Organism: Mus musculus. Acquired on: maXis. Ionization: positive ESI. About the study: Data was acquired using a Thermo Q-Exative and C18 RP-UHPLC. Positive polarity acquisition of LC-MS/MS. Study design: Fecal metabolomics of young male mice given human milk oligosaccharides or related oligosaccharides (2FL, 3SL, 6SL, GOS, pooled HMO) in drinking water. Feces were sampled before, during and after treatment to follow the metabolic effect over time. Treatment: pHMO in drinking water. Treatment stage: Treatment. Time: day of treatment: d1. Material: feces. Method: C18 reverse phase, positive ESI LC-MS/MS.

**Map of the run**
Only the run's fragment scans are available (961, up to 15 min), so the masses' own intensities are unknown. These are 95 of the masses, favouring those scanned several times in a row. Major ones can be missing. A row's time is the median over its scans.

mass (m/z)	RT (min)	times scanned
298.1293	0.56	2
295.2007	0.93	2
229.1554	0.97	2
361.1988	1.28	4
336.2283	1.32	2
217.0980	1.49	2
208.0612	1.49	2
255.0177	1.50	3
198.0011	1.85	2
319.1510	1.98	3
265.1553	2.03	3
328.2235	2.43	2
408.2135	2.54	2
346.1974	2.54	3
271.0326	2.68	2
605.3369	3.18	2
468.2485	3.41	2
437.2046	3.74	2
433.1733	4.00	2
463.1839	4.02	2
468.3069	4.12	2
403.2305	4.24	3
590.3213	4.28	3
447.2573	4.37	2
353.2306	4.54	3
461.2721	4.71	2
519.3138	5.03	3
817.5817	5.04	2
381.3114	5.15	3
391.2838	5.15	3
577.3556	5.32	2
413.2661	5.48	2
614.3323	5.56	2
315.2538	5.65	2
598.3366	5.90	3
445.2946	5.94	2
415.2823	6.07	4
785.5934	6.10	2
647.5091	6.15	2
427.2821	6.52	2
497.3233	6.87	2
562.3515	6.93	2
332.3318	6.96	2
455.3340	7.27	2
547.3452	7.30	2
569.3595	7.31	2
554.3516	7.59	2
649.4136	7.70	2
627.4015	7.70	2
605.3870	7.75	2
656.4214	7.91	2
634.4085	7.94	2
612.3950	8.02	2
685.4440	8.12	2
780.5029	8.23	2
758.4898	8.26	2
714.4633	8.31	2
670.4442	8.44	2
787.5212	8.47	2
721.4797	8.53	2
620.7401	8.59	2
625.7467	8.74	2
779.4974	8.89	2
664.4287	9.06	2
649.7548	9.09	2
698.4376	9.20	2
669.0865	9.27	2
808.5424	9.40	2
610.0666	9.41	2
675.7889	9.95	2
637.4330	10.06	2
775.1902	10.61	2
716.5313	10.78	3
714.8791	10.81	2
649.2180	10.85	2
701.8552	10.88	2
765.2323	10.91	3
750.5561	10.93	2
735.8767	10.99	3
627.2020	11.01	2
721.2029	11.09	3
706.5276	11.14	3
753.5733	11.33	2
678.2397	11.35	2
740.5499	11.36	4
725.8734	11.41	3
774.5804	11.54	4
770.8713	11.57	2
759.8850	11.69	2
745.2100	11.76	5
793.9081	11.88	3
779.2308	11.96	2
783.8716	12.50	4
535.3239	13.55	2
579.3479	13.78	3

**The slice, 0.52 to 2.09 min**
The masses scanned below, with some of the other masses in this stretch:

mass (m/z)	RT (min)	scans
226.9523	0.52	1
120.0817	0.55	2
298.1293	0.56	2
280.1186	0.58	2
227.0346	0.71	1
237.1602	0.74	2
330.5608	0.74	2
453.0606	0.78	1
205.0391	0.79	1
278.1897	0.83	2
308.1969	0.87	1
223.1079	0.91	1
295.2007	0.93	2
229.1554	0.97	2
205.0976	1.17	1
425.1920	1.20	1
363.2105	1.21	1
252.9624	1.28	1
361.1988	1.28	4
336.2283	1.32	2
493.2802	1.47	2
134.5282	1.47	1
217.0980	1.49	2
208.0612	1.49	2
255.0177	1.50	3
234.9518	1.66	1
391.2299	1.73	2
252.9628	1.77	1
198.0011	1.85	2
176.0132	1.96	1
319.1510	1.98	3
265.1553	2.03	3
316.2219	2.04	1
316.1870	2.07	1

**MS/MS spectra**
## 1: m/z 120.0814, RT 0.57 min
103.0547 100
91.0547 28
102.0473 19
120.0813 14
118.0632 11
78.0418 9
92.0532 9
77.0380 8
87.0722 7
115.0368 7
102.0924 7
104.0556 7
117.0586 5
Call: Composition C8H10N+; not identified further. A better scan would help confirm this. (p = 0.91).
Fragment ions: m/z 120.0813 C8H10N+ precursor | m/z 103.0547 C8H7+ loss of NH3 | m/z 102.0473 C8H6+• | m/z 91.0547 C7H7+ loss of CH3N | m/z 77.0380 C6H5+ loss of C2H5N

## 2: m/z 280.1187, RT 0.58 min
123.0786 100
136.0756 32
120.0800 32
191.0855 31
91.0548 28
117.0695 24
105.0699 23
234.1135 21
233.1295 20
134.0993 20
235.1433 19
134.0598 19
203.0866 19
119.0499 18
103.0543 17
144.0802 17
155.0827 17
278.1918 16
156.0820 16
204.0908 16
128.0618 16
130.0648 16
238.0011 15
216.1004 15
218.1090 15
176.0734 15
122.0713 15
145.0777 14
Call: Ion formula probably C14H18NO5+. Some main peaks are unassigned, so the spectrum may be mixed.

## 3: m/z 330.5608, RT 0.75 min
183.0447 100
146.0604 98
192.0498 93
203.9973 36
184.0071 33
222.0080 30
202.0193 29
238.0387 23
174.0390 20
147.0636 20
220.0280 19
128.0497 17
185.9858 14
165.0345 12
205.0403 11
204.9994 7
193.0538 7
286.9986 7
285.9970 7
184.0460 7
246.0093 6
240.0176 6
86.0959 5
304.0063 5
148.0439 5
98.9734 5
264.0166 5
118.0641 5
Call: Small ions: 128.0497 C9H6N+, 86.0959 C5H12N+.

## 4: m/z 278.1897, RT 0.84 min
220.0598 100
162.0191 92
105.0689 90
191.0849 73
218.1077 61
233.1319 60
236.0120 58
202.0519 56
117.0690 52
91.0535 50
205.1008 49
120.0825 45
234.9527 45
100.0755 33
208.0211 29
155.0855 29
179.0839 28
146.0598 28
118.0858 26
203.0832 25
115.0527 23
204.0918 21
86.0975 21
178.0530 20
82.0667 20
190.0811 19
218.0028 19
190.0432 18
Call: Composition C20H24N+; not identified further. Some main peaks are unassigned, so the spectrum may be mixed.

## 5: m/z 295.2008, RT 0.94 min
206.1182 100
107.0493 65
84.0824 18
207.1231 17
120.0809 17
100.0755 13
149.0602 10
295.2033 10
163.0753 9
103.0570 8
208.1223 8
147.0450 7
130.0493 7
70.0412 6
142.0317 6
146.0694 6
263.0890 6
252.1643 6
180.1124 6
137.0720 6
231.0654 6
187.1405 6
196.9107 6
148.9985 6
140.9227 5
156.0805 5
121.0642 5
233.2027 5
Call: C16H27N2O3+; most likely C16H26N2O3 as [M+H]+. No structure assigned. A better scan would help confirm this. (p = 0.74).
Fragment ions: m/z 295.2033 C16H27N2O3+ precursor | m/z 206.1182 C12H16NO2+ loss of C4H11NO | m/z 163.0753 C10H11O2+ | m/z 156.0805 C11H10N+ | m/z 149.0602 C9H9O2+ | m/z 147.0450 C9H7O2+ | m/z 130.0493 C5H8NO3+ | m/z 121.0642 C8H9O+ | m/z 120.0809 C8H10N+ | m/z 107.0493 C7H7O+ | m/z 100.0755 C5H10NO+

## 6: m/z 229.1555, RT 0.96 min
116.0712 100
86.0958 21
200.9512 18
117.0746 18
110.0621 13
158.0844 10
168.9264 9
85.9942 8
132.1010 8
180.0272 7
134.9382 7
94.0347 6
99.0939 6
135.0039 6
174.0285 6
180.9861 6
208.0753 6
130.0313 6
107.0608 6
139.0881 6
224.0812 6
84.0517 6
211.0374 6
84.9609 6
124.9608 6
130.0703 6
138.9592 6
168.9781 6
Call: Ion formula probably C11H21N2O3+. (p = 0.57).
Fragment ions: m/z 132.1010 C6H14NO2+ loss of C5H7NO | m/z 116.0712 C5H10NO2+ | m/z 107.0608 C6H7N2+ | m/z 86.0958 C5H12N+

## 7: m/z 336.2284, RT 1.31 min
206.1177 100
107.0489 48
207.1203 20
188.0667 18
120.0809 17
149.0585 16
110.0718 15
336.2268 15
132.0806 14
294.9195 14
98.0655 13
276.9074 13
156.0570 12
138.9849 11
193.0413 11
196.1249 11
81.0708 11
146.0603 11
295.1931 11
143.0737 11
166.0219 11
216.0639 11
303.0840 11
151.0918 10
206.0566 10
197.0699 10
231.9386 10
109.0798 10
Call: C18H30N3O3+; most likely C18H29N3O3 as [M+H]+. No structure assigned. A better scan would help confirm this. (p = 0.92).
Chance of each structure for C18H29N3O3 [M+H]+: 0.20 CC(=O)NCCCCNCCCNC(=O)CCc1ccc(O)cc1 (in silico) | 0.80 none of these
Fragment ions: m/z 336.2268 C18H30N3O3+ precursor | m/z 206.1177 C12H16NO2+ | m/z 196.1249 C15H16+• | m/z 156.0570 C11H8O+• | m/z 149.0585 C7H7N3O+• | m/z 146.0603 C9H8NO+ | m/z 143.0737 C10H9N+• | m/z 132.0806 C9H10N+ | m/z 120.0809 C8H10N+ | m/z 110.0718 C5H8N3+ | m/z 107.0489 C7H7O+ | m/z 81.0708 C6H9+

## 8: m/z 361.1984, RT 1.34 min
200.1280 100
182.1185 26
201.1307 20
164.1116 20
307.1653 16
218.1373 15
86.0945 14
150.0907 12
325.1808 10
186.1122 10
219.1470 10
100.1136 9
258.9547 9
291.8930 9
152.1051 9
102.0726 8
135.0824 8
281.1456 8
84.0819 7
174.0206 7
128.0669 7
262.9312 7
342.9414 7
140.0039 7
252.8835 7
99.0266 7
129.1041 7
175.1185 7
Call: Ion formula probably C16H29N2O7+. A better scan would help confirm this. (p = 0.65).
Fragment ions: m/z 307.1653 C16H23N2O4+ loss of 3 H2O | m/z 200.1280 C10H18NO3+ | m/z 186.1122 C9H16NO3+ | m/z 182.1185 C10H16NO2+ | m/z 150.0907 C9H12NO+

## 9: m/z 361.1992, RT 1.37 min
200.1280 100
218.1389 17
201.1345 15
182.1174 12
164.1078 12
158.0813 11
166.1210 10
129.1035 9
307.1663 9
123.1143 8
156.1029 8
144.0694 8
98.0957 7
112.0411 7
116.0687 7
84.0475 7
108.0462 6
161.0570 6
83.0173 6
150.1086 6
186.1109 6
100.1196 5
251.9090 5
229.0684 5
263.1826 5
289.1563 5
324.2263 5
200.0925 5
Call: Ion formula probably C16H29N2O7+. A better scan would help confirm this. (p = 0.75).
Fragment ions: m/z 307.1663 C16H23N2O4+ loss of 3 H2O | m/z 218.1389 C10H20NO4+ | m/z 200.1280 C10H18NO3+ | m/z 200.0925 C9H14NO4+ | m/z 182.1174 C10H16NO2+ | m/z 164.1078 C10H14NO+ | m/z 158.0813 C7H12NO3+ | m/z 98.0957 C6H12N+

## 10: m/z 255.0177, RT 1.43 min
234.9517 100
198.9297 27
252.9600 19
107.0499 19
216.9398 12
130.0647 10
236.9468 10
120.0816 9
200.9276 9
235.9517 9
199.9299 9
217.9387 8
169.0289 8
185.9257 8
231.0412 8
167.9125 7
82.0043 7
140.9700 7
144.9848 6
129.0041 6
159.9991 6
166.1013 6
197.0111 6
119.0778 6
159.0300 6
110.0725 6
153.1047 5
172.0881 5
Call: Small ions: 107.0499 C7H7O+.

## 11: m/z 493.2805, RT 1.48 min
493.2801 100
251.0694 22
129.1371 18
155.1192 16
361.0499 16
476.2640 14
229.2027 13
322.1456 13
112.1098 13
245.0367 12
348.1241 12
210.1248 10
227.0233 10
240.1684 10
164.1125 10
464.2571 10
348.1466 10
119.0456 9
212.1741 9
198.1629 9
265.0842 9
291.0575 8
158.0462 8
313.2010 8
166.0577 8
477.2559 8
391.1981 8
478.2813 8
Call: Ion formula probably C28H37N4O4+. This spectrum alone may not be enough to confirm it.

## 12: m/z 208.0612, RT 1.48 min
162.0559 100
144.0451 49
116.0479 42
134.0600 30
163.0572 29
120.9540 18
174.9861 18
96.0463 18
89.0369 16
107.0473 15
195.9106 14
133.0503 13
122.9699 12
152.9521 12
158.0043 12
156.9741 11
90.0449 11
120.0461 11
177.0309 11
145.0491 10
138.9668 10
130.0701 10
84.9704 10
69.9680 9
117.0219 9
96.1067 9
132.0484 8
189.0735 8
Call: Composition C10H10NO4+; not identified further. A better scan would help confirm this.

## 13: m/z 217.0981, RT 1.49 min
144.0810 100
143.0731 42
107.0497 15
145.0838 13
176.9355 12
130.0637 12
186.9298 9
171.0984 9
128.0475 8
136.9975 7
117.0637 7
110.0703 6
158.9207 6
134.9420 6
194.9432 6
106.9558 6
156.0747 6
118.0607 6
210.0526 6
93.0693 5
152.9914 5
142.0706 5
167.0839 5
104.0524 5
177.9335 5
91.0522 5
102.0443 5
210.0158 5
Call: Ion formula probably C12H13N2O2+. (p = 0.73).
Fragment ions: m/z 144.0810 C10H10N+ loss of C2H3NO2 | m/z 143.0731 C10H9N+• | m/z 107.0497 C7H7O+ | m/z 93.0693 C7H9+

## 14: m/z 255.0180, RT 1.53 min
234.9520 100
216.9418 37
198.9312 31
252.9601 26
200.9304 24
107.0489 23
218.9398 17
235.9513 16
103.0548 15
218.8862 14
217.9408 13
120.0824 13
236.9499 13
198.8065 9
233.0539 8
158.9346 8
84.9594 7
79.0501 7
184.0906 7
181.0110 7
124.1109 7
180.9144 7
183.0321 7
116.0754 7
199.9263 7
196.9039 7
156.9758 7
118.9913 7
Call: Likely inorganic or metal-containing ion. (p = 0.65)

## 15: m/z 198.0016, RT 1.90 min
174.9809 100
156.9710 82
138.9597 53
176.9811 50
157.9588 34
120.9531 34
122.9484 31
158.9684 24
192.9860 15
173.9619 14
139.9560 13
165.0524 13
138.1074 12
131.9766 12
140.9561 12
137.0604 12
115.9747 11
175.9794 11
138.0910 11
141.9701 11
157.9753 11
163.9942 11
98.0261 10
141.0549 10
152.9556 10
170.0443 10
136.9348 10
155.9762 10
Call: Likely inorganic or metal-containing ion. (p = 0.65)

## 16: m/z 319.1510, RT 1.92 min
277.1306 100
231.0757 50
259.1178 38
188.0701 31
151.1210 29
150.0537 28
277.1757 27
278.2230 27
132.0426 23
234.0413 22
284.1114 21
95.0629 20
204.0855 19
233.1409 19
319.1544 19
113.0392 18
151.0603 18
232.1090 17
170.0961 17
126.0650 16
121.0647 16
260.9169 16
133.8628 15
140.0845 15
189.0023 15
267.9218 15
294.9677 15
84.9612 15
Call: Ion formula probably C14H19N6O3+. A better scan would help confirm this.

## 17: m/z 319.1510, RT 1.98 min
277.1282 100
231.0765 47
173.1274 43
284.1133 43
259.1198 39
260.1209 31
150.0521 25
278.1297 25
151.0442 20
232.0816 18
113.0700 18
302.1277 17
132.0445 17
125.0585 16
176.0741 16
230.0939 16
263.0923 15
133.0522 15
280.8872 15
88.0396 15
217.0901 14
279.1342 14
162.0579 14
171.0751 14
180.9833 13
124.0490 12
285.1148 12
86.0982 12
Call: Ion formula probably C14H19N6O3+. A better scan would help confirm this. (p = 0.72).
Fragment ions: m/z 284.1133 C14H14N5O2+ loss of H2O + NH3 | m/z 277.1282 C13H17N4O3+ loss of CH2N2 | m/z 259.1198 C13H15N4O2+ loss of CH4N2O | m/z 231.0765 C12H11N2O3+ loss of C2H8N4 | m/z 171.0751 C5H9N5O2+• | m/z 133.0522 C8H7NO+• | m/z 132.0445 C8H6NO+ | m/z 125.0585 C5H7N3O+• | m/z 88.0396 C3H6NO2+

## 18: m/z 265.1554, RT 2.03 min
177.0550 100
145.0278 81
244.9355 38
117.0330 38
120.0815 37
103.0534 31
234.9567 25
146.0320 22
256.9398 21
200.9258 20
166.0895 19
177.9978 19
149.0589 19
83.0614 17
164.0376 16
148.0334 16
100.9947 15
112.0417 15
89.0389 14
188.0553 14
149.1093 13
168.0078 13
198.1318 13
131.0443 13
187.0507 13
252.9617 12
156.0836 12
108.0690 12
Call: Ion formula probably C14H21N2O3+. Some main peaks are unassigned, so the spectrum may be mixed.

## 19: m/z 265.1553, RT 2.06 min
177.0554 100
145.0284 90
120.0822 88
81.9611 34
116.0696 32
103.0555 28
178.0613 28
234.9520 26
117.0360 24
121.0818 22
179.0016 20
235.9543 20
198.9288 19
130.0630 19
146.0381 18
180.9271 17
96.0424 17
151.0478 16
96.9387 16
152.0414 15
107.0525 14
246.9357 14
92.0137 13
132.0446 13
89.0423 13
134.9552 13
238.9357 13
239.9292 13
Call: Ion formula probably C14H21N2O3+. Some main peaks are unassigned, so the spectrum may be mixed.

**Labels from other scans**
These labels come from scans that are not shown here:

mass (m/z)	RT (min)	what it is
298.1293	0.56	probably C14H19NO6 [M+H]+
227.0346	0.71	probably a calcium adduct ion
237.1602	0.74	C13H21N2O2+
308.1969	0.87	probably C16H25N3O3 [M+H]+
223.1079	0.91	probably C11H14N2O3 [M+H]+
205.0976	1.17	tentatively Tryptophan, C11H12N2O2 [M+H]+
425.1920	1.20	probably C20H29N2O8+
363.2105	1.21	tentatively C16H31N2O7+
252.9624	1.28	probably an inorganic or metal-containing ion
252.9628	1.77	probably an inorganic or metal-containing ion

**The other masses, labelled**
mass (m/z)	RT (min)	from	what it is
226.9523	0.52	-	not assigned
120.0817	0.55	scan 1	probably C8H10N+
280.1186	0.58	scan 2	tentatively C14H18NO5+ (the spectrum may be mixed)
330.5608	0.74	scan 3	not assigned
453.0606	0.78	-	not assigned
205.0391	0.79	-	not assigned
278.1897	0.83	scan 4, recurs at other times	probably C20H24N+ (the spectrum may be mixed) (perhaps background, or a peak's tail)
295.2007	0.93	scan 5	probably C16H26N2O3 [M+H]+
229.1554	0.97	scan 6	tentatively C11H21N2O3+
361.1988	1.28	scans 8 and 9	tentatively C16H29N2O7+
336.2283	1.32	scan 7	probably C18H29N3O3 [M+H]+
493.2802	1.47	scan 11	tentatively C28H37N4O4+
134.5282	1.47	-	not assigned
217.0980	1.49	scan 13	tentatively C12H13N2O2+
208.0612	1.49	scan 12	probably C10H10NO4+
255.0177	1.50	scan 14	probably an inorganic or metal-containing ion
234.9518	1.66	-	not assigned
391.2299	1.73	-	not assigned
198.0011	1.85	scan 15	probably an inorganic or metal-containing ion
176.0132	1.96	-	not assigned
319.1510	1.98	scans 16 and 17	tentatively C14H19N6O3+
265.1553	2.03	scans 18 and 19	tentatively C14H21N2O3+ (the spectrum may be mixed)
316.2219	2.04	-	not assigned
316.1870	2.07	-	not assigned